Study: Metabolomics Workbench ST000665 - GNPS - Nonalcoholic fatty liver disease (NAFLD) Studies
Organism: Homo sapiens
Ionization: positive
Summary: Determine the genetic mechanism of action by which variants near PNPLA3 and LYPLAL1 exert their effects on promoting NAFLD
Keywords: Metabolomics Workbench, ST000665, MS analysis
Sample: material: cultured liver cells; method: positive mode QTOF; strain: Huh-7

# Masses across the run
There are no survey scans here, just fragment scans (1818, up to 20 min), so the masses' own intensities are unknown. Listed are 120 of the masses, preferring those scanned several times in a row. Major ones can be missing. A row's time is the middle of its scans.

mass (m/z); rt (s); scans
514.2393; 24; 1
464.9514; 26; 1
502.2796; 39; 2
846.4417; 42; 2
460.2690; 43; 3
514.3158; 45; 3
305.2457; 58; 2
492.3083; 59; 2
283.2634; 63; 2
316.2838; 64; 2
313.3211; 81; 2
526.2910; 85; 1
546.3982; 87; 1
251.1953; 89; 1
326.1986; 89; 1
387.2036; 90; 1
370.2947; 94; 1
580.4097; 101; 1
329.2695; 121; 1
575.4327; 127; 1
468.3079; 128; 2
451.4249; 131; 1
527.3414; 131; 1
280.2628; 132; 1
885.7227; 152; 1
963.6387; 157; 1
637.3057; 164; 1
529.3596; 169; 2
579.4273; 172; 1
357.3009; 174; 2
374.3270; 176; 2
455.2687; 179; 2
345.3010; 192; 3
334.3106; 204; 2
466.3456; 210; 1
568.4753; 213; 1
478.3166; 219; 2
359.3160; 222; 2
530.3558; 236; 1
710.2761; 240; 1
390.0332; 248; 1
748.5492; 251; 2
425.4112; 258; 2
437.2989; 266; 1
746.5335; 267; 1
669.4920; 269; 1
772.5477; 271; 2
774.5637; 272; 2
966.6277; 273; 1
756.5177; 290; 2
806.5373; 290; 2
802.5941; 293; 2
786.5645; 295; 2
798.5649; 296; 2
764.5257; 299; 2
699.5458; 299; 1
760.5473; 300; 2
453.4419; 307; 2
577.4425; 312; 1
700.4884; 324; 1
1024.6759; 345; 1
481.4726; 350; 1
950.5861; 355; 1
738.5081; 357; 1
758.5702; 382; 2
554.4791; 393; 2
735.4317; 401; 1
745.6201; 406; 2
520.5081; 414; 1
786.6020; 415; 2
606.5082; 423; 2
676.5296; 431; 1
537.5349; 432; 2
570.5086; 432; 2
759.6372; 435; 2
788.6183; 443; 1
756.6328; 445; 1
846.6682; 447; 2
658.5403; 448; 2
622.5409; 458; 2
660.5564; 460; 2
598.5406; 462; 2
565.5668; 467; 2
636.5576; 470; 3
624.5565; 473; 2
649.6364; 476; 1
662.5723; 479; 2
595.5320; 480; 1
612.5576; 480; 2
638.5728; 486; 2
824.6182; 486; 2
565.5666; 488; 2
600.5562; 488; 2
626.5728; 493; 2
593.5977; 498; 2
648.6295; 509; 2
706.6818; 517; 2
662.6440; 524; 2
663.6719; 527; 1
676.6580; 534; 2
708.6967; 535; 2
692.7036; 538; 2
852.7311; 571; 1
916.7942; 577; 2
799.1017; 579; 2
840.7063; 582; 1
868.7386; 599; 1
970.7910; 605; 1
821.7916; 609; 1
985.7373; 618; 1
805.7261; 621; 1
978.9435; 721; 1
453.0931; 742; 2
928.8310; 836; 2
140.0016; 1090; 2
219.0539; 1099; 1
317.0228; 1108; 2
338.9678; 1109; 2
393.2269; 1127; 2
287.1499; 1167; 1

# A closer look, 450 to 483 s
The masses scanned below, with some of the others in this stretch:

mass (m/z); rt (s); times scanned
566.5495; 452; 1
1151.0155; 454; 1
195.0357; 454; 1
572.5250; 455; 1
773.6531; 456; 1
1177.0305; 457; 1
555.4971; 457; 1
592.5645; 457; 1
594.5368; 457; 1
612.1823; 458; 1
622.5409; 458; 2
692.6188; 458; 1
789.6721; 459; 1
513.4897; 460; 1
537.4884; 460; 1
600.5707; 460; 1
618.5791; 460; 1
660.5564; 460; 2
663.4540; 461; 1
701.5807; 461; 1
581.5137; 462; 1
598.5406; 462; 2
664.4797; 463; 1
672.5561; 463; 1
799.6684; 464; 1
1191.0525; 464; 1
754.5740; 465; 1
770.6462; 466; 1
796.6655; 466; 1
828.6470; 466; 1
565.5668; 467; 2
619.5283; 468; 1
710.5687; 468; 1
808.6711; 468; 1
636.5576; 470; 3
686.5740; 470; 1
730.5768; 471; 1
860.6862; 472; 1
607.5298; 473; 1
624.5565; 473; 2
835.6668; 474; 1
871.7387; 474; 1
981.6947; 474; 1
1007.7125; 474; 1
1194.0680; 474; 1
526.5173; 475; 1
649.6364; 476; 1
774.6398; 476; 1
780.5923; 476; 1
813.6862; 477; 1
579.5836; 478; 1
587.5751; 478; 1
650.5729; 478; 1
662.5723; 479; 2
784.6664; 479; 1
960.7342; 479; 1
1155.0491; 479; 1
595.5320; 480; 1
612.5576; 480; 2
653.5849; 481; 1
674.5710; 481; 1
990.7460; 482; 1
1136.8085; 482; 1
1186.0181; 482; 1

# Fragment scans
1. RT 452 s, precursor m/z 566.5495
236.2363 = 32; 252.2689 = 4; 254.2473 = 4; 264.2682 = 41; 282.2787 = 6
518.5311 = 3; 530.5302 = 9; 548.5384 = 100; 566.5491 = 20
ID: ceramide; Cer 36:1;O2; C36H71NO3; [M+H]+. Only the total of carbons and double bonds is known.
Annotated peaks: 566.5491 C36H72NO3+ (precursor); 548.5384 C36H70NO2+ loss of H2O; 530.5302 C36H68NO+ loss of 2 H2O; 282.2787 C18H36NO+; 264.2682 C18H34N+; 252.2689 C17H34N+

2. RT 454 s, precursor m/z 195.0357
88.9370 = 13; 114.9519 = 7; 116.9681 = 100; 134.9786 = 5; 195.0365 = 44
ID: Reads as inorganic or metal-containing ion.

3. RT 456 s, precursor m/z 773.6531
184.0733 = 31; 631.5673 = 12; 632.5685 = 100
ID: [M+H]+ of SM 39:1;O2, C44H89N2O6P.
Annotated peaks: 184.0733 C5H15NO4P+

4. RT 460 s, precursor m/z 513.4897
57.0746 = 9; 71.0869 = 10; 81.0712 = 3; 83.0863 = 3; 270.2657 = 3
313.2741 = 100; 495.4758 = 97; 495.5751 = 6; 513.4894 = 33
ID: Composition C32H65O4+; not identified further. Class: Glycerolipids.
Annotated peaks: 513.4894 C32H65O4+ (precursor); 495.4758 C32H63O3+ loss of H2O; 313.2741 C19H37O3+

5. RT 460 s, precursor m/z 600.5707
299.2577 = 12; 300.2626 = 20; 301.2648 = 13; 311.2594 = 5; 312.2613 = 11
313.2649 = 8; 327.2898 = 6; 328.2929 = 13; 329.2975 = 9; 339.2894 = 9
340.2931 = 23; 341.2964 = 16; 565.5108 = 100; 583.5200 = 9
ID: Composition C40H74NO2+; not identified further. Another ion of the same compound would help confirm this. Some main peaks are unassigned, so the spectrum may be mixed.

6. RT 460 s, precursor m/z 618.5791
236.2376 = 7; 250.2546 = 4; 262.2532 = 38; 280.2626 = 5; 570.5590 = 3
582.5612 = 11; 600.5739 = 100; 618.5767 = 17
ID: A weak lead: Cer 40:3;O2, C40H75NO3, [M+H]+.
Annotated peaks: 618.5767 C40H76NO3+ (precursor); 600.5739 C40H74NO2+ loss of H2O; 582.5612 C40H72NO+ loss of 2 H2O; 280.2626 C18H34NO+; 262.2532 C18H32N+; 236.2376 C16H30N+

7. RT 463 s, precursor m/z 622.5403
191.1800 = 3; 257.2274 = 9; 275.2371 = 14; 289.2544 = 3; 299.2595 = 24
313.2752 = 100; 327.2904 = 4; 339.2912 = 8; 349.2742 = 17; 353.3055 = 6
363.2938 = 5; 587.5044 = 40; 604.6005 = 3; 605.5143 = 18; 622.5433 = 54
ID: Fragments are those of a diacylglycerol. Mass fits DG 16:0_19:3, C38H68O5, as [M+NH4]+. Double-bond positions are not determined.
Annotated peaks: 605.5143 C38H69O5+ loss of NH3; 587.5044 C38H67O4+ loss of H2O + NH3; 353.3055 C22H41O3+; 349.2742 C22H37O3+; 339.2912 C21H39O3+; 313.2752 C19H37O3+; 299.2595 C18H35O3+; 275.2371 C19H31O+; 257.2274 C19H29+

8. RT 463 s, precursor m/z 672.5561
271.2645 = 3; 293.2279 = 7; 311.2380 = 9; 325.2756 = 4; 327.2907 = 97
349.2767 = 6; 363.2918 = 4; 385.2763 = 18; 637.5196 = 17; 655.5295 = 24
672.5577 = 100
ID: DG 17:0_22:6, C42H70O5, [M+NH4]+; diacylglycerol by its class-specific fragments.
Annotated peaks: 672.5577 C42H74NO5+ (precursor); 655.5295 C42H71O5+ loss of NH3; 637.5196 C42H69O4+ loss of H2O + NH3; 385.2763 C25H37O3+; 363.2918 C23H39O3+; 349.2767 C22H37O3+; 327.2907 C20H39O3+; 325.2756 C20H37O3+; 311.2380 C22H31O+; 293.2279 C22H29+

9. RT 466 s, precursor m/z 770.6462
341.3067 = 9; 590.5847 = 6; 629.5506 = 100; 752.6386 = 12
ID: Composition C45H88NO8+; not identified further.

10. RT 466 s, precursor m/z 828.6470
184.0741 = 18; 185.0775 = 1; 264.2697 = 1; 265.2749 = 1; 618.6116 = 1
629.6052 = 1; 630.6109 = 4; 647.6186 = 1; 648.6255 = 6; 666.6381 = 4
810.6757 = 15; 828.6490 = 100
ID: Ion formula probably C47H91NO8P+.
Annotated peaks: 828.6490 C47H91NO8P+ (precursor); 666.6381 C42H84NO4+ loss of C5H7O4P; 647.6186 C46H79O+; 264.2697 C18H34N+; 184.0741 C5H15NO4P+

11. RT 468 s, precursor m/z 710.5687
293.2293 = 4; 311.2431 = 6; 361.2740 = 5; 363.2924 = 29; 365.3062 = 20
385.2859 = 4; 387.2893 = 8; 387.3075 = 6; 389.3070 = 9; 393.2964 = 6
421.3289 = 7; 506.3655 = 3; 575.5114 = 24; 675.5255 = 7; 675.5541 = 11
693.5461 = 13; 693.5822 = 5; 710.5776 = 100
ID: Ion formula probably C45H76NO5+.
Annotated peaks: 710.5776 C45H76NO5+ (precursor); 693.5461 C45H73O5+ loss of NH3; 575.5114 C40H65NO+•; 389.3070 C25H41O3+; 387.3075 C29H39+; 387.2893 C25H39O3+; 365.3062 C23H41O3+; 363.2924 C23H39O3+; 361.2740 C23H37O3+; 293.2293 C22H29+

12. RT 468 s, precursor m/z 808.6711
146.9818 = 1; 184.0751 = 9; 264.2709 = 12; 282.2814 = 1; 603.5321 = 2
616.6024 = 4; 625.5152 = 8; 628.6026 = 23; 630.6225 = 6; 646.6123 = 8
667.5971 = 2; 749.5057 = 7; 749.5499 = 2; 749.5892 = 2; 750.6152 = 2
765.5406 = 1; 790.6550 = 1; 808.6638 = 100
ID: HexCer 18:1;O2/24:2, C48H89NO8, [M+H]+; hexosylceramide by its class-specific fragments. Double-bond positions are not determined.
Annotated peaks: 808.6638 C48H90NO8+ (precursor); 790.6550 C48H88NO7+ loss of H2O; 646.6123 C42H80NO3+ loss of C6H10O5; 630.6225 C42H80NO2+ loss of C6H10O6; 628.6026 C42H78NO2+ loss of C6H12O6; 616.6024 C41H78NO2+ loss of C7H12O6; 282.2814 C18H36NO+; 264.2709 C18H34N+

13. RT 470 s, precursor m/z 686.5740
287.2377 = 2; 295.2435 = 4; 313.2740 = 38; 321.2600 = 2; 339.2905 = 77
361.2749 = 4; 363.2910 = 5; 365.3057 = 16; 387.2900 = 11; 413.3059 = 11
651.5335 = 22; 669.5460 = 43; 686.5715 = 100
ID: [M+NH4]+ of DG 40:6, C43H72O5 (rule-based lipid annotation).
Annotated peaks: 686.5715 C43H76NO5+ (precursor); 669.5460 C43H73O5+ loss of NH3; 651.5335 C43H71O4+ loss of H2O + NH3; 413.3059 C27H41O3+; 387.2900 C25H39O3+; 365.3057 C23H41O3+; 363.2910 C23H39O3+; 361.2749 C23H37O3+; 339.2905 C21H39O3+; 313.2740 C19H37O3+; 295.2435 C22H31+

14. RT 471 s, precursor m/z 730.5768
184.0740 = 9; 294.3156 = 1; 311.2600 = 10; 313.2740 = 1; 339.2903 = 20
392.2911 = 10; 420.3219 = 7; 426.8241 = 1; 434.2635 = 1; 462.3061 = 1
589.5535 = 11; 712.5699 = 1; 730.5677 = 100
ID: Ranked ion formulas (unconfirmed): C48H76NO4+, score 0.61. If right, neutral C48H75NO4, [M+H]+. If C48H76NO4+: assigned product ions: 712.5699 C48H74NO3+, 339.2903 C21H39O3+, 311.2600 C19H35O3+, 294.3156 C20H40N+.

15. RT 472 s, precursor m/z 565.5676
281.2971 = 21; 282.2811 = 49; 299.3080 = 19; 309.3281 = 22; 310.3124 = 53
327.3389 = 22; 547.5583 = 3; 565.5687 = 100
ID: [M+H]+ of C36H72N2O2; probably N-[2-(hexadecanoylamino)ethyl]octadecanamide, CCCCCCCCCCCCCCCCCC(=O)NCCNC(=O)CCCCCCCCCCCCCCC or a near isomer.
Annotated peaks: 565.5687 C36H73N2O2+ (precursor); 547.5583 C36H71N2O+ loss of H2O; 327.3389 C20H43N2O+; 310.3124 C20H40NO+; 309.3281 C20H41N2+; 299.3080 C18H39N2O+; 282.2811 C18H36NO+; 281.2971 C18H37N2+

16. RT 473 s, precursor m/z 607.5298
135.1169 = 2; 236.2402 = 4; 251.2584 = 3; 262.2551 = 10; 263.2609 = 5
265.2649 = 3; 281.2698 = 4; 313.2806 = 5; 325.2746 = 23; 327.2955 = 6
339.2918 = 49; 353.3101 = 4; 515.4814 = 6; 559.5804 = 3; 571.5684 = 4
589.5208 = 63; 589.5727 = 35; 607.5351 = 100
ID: C38H71O5+; most likely C38H70O5 as [M+H]+. No structure assigned.
Annotated peaks: 607.5351 C38H71O5+ (precursor); 589.5208 C38H69O4+ loss of H2O; 515.4814 C35H63O2+ loss of C3H8O3; 339.2918 C21H39O3+; 325.2746 C20H37O3+

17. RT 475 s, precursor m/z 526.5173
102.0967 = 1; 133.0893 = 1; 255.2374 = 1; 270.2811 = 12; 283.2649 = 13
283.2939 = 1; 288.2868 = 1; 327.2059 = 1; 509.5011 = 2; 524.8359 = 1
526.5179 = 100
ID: Ion formula probably C33H68NO3+.
Annotated peaks: 526.5179 C33H68NO3+ (precursor); 283.2649 C18H35O2+; 270.2811 C17H36NO+

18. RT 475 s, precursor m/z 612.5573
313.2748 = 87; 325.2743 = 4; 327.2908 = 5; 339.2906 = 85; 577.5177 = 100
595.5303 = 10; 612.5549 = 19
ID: DG 16:0_18:1, C37H70O5, [M+NH4]+; diacylglycerol by its class-specific fragments.
Annotated peaks: 612.5549 C37H74NO5+ (precursor); 595.5303 C37H71O5+ loss of NH3; 577.5177 C37H69O4+ loss of H2O + NH3; 339.2906 C21H39O3+; 327.2908 C20H39O3+; 313.2748 C19H37O3+

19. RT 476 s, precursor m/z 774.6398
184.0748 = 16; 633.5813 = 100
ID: Probably PC O-36:1, C44H88NO7P, as [M+H]+. This scan alone may not settle the call.
Annotated peaks: 633.5813 C41H77O4+; 184.0748 C5H15NO4P+

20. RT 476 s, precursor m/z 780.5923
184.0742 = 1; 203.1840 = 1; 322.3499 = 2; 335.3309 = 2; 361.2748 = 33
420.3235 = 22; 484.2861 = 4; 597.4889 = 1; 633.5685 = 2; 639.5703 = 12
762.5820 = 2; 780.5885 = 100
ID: C45H83NO7P+; most likely C45H82NO7P as [M+H]+. No structure assigned.
Annotated peaks: 780.5885 C45H83NO7P+ (precursor); 762.5820 C45H81NO6P+ loss of H2O; 639.5703 C43H75O3+ loss of C2H8NO4P; 484.2861 C25H43NO6P+; 420.3235 C22H47NO4P+; 361.2748 C23H37O3+; 335.3309 C23H43O+; 322.3499 C22H44N+

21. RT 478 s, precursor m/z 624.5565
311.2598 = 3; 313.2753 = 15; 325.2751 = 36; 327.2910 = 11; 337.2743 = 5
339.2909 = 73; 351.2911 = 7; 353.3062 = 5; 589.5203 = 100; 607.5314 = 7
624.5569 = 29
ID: Appears at about the same time as scan 16, and together they fit one molecule, C38H70O5, as [M+H]+ there and [M+NH4]+ here. Lipid: DG 17:1_18:1 (C38H70O5, [M+NH4]+).
Annotated peaks: 624.5569 C38H74NO5+ (precursor); 607.5314 C38H71O5+ loss of NH3; 589.5203 C38H69O4+ loss of H2O + NH3; 353.3062 C22H41O3+; 351.2911 C22H39O3+; 339.2909 C21H39O3+; 337.2743 C21H37O3+; 327.2910 C20H39O3+; 325.2751 C20H37O3+; 313.2753 C19H37O3+

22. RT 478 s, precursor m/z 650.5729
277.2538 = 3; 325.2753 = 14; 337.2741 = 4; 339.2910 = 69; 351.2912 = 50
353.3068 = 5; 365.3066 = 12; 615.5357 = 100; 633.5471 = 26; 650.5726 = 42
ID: The fragments point to diacylglycerol: DG 18:1_19:2, C40H72O5, [M+NH4]+.
Annotated peaks: 650.5726 C40H76NO5+ (precursor); 633.5471 C40H73O5+ loss of NH3; 615.5357 C40H71O4+ loss of H2O + NH3; 365.3066 C23H41O3+; 353.3068 C22H41O3+; 351.2912 C22H39O3+; 339.2910 C21H39O3+; 337.2741 C21H37O3+; 325.2753 C20H37O3+

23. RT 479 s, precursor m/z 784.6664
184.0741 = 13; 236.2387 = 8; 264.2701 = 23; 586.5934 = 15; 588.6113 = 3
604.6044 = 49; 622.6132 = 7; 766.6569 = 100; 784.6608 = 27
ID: C46H90NO8+; most likely C46H89NO8 as [M+H]+. No structure assigned.
Annotated peaks: 784.6608 C46H90NO8+ (precursor); 766.6569 C46H88NO7+ loss of H2O; 622.6132 C40H80NO3+ loss of C6H10O5; 604.6044 C40H78NO2+ loss of C6H12O6; 586.5934 C40H76NO+ loss of C6H14O7; 264.2701 C18H34N+; 236.2387 C16H30N+

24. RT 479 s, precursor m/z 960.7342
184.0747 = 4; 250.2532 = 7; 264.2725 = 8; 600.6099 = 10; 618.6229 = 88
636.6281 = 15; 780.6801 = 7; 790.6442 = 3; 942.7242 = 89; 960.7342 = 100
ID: C53H102NO13+; most likely C53H101NO13 as [M+H]+. No structure assigned. Class: Sphingolipids.
Annotated peaks: 960.7342 C53H102NO13+ (precursor); 942.7242 C53H100NO12+ loss of H2O; 636.6281 C41H82NO3+; 618.6229 C41H80NO2+; 600.6099 C41H78NO+; 250.2532 C17H32N+

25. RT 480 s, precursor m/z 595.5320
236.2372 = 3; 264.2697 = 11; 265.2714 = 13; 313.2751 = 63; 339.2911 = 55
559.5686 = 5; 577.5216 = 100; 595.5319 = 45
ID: Comes out with scan 18, and together they fit one molecule, C37H70O5, as [M+NH4]+ there and [M+H]+ here. The ion is then C37H71O5+.
Annotated peaks: 595.5319 C37H71O5+ (precursor); 577.5216 C37H69O4+ loss of H2O; 339.2911 C21H39O3+; 313.2751 C19H37O3+

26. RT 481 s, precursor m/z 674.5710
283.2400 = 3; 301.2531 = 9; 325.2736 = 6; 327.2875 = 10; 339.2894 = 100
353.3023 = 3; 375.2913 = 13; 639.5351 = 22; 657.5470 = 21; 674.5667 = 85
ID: diacylglycerol; DG 18:1_21:4; C42H72O5; [M+NH4]+.
Annotated peaks: 674.5667 C42H76NO5+ (precursor); 657.5470 C42H73O5+ loss of NH3; 639.5351 C42H71O4+ loss of H2O + NH3; 375.2913 C24H39O3+; 339.2894 C21H39O3+; 325.2736 C20H37O3+; 301.2531 C21H33O+

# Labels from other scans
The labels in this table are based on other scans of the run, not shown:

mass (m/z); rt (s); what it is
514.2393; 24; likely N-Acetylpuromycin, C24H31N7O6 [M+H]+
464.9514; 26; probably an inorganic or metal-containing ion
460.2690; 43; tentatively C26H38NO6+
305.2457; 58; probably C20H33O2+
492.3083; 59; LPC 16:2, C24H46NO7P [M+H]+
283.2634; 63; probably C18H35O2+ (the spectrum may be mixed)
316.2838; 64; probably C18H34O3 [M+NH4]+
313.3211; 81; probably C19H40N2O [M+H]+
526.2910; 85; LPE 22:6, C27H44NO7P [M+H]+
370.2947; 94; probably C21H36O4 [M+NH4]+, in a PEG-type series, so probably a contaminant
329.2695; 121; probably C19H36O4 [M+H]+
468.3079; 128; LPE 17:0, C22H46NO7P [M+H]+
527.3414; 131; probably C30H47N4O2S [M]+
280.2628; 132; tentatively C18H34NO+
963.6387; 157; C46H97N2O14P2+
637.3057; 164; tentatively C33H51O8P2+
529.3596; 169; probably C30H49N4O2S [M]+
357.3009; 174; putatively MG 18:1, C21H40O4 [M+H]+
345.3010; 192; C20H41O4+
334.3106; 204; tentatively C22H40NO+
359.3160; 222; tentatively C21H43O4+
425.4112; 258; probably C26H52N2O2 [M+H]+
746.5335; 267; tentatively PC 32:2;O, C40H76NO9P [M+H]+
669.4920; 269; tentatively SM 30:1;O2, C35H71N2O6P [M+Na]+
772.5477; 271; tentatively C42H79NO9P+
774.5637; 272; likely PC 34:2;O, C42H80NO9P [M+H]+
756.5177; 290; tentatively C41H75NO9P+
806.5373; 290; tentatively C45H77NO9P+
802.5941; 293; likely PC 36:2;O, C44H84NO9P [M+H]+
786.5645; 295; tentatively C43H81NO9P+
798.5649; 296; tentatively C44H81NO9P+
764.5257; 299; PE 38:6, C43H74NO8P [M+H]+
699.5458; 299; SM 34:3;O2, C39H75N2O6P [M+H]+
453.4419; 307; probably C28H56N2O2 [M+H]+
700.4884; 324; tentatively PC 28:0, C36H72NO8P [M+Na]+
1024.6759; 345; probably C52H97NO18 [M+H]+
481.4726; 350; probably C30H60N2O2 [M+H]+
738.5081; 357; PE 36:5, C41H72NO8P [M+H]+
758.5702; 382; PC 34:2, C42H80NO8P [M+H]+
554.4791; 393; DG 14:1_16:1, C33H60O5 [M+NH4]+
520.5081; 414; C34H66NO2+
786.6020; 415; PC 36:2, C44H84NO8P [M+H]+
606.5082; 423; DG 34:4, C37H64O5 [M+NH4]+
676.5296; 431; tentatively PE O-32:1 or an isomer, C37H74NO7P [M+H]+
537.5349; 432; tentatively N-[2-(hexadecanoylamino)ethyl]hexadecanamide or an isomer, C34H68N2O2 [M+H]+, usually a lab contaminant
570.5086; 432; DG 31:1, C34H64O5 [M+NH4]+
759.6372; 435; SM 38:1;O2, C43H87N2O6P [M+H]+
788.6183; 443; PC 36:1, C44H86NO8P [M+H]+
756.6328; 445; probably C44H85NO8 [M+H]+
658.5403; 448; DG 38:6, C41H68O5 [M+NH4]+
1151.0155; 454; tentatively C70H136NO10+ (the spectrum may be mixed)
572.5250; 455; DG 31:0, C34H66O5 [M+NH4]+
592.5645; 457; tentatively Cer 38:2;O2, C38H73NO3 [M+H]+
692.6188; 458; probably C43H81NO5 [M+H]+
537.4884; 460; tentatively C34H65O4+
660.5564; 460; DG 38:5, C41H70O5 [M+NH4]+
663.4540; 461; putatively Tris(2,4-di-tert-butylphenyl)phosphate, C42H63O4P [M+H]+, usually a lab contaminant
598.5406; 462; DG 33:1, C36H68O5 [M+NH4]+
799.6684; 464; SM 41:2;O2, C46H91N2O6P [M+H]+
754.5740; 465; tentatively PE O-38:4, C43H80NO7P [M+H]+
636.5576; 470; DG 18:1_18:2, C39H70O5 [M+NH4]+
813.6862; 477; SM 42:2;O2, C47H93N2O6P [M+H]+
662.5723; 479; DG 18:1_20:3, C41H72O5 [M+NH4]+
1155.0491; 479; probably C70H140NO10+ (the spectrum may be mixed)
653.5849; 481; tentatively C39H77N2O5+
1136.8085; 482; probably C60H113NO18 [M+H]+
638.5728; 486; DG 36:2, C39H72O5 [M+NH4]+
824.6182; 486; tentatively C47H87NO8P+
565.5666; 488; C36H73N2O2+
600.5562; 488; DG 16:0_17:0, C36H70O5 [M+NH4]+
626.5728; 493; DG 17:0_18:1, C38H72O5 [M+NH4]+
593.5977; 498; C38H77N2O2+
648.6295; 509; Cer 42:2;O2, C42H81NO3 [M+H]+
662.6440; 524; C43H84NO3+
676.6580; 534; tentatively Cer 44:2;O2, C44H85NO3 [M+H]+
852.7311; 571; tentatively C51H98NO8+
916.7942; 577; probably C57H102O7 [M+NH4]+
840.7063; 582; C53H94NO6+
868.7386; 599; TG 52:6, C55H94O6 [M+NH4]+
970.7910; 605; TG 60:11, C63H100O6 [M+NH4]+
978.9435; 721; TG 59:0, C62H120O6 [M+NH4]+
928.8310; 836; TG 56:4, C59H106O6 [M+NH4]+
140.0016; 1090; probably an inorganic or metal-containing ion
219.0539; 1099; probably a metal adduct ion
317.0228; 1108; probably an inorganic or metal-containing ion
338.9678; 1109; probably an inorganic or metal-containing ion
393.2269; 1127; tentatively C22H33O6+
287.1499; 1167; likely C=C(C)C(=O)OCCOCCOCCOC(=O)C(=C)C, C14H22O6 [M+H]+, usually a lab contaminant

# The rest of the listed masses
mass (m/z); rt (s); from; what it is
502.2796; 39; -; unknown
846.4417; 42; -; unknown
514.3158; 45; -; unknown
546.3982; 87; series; probably an ethoxylated polymer, in a series with steps of C2H4O
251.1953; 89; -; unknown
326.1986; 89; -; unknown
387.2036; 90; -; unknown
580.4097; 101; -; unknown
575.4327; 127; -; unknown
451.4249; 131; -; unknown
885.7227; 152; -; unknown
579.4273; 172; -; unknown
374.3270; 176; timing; probably [M+NH4]+ of the molecule that gives 357.3009 (putatively MG 18:1)
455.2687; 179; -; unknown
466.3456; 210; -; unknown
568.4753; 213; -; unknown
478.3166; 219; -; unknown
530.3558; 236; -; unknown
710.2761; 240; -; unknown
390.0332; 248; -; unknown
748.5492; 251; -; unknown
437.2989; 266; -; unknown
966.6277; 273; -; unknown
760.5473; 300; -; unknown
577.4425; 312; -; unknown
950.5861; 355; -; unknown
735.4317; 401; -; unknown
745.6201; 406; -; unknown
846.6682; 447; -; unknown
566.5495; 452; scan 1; Cer 36:1;O2, C36H71NO3 [M+H]+
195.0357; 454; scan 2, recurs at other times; probably an inorganic or metal-containing ion (perhaps background, or a peak's tail)
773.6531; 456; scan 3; SM 39:1;O2, C44H89N2O6P [M+H]+
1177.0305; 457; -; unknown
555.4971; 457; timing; probably [M+H]+ of the molecule that gives 572.5250 (DG 31:0)
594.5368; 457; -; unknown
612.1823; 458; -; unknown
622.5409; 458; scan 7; DG 16:0_19:3, C38H68O5 [M+NH4]+
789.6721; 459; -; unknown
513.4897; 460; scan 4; C32H65O4+
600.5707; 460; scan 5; probably C40H74NO2+ (the spectrum may be mixed)
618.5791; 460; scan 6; tentatively Cer 40:3;O2, C40H75NO3 [M+H]+
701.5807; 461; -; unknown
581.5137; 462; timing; probably [M+H]+ of the molecule that gives 598.5406 (DG 33:1)
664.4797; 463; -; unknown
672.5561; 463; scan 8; DG 17:0_22:6, C42H70O5 [M+NH4]+
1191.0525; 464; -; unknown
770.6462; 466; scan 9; probably C45H88NO8+
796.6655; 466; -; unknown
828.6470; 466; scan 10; tentatively C47H91NO8P+
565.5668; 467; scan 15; likely N-[2-(hexadecanoylamino)ethyl]octadecanamide or an isomer, C36H72N2O2 [M+H]+, usually a lab contaminant
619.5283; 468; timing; probably [M+H]+ of the molecule that gives 636.5576 (DG 18:1_18:2)
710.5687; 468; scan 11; tentatively C45H76NO5+
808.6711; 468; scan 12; HexCer 18:1;O2/24:2, C48H89NO8 [M+H]+
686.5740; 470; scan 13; DG 40:6, C43H72O5 [M+NH4]+
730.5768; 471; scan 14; unknown
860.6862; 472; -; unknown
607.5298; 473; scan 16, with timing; probably [M+H]+ of the molecule that gives 624.5565 (DG 17:1_18:1)
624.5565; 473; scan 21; DG 17:1_18:1, C38H70O5 [M+NH4]+
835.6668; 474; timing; probably [M+Na]+ of the molecule that gives 813.6862 (SM 42:2;O2)
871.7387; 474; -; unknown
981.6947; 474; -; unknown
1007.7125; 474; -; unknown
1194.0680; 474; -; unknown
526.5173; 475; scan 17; tentatively C33H68NO3+
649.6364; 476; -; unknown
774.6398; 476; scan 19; likely PC O-36:1, C44H88NO7P [M+H]+
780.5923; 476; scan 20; probably C45H82NO7P [M+H]+
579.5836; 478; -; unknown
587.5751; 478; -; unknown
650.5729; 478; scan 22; DG 18:1_19:2, C40H72O5 [M+NH4]+
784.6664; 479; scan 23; probably C46H89NO8 [M+H]+
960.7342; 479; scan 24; probably C53H101NO13 [M+H]+
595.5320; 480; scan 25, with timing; probably [M+H]+ of the molecule that gives 612.5576 (DG 16:0_18:1)
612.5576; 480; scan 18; DG 16:0_18:1, C37H70O5 [M+NH4]+
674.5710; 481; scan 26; DG 18:1_21:4, C42H72O5 [M+NH4]+
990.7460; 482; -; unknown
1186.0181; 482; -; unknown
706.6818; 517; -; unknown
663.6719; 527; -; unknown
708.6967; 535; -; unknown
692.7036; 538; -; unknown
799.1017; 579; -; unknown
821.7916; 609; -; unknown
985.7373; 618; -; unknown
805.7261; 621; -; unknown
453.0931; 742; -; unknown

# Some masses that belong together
- At 174 s, 2 masses probably come from one molecule, putatively MG 18:1 (C21H40O4): 357.3009 [M+H]+ and 374.3270 [M+NH4]+.
- At 455 s, 2 masses probably come from one molecule, DG 31:0 (C34H66O5): 572.5250 [M+NH4]+ and 555.4971 [M+H]+.
- At 462 s, 2 masses probably come from one molecule, DG 33:1 (C36H68O5): 598.5406 [M+NH4]+ and 581.5137 [M+H]+.
- At 470 s, 2 masses probably come from one molecule, DG 18:1_18:2 (C39H70O5): 636.5576 [M+NH4]+ and 619.5283 [M+H]+.
- At 473 s, 2 masses probably come from one molecule, DG 17:1_18:1 (C38H70O5): 624.5565 [M+NH4]+ and 607.5298 [M+H]+.
- At 477 s, 2 masses probably come from one molecule, SM 42:2;O2 (C47H93N2O6P): 813.6862 [M+H]+ and 835.6668 [M+Na]+.
- At 480 s, 2 masses probably come from one molecule, DG 16:0_18:1 (C37H70O5): 612.5576 [M+NH4]+ and 595.5320 [M+H]+.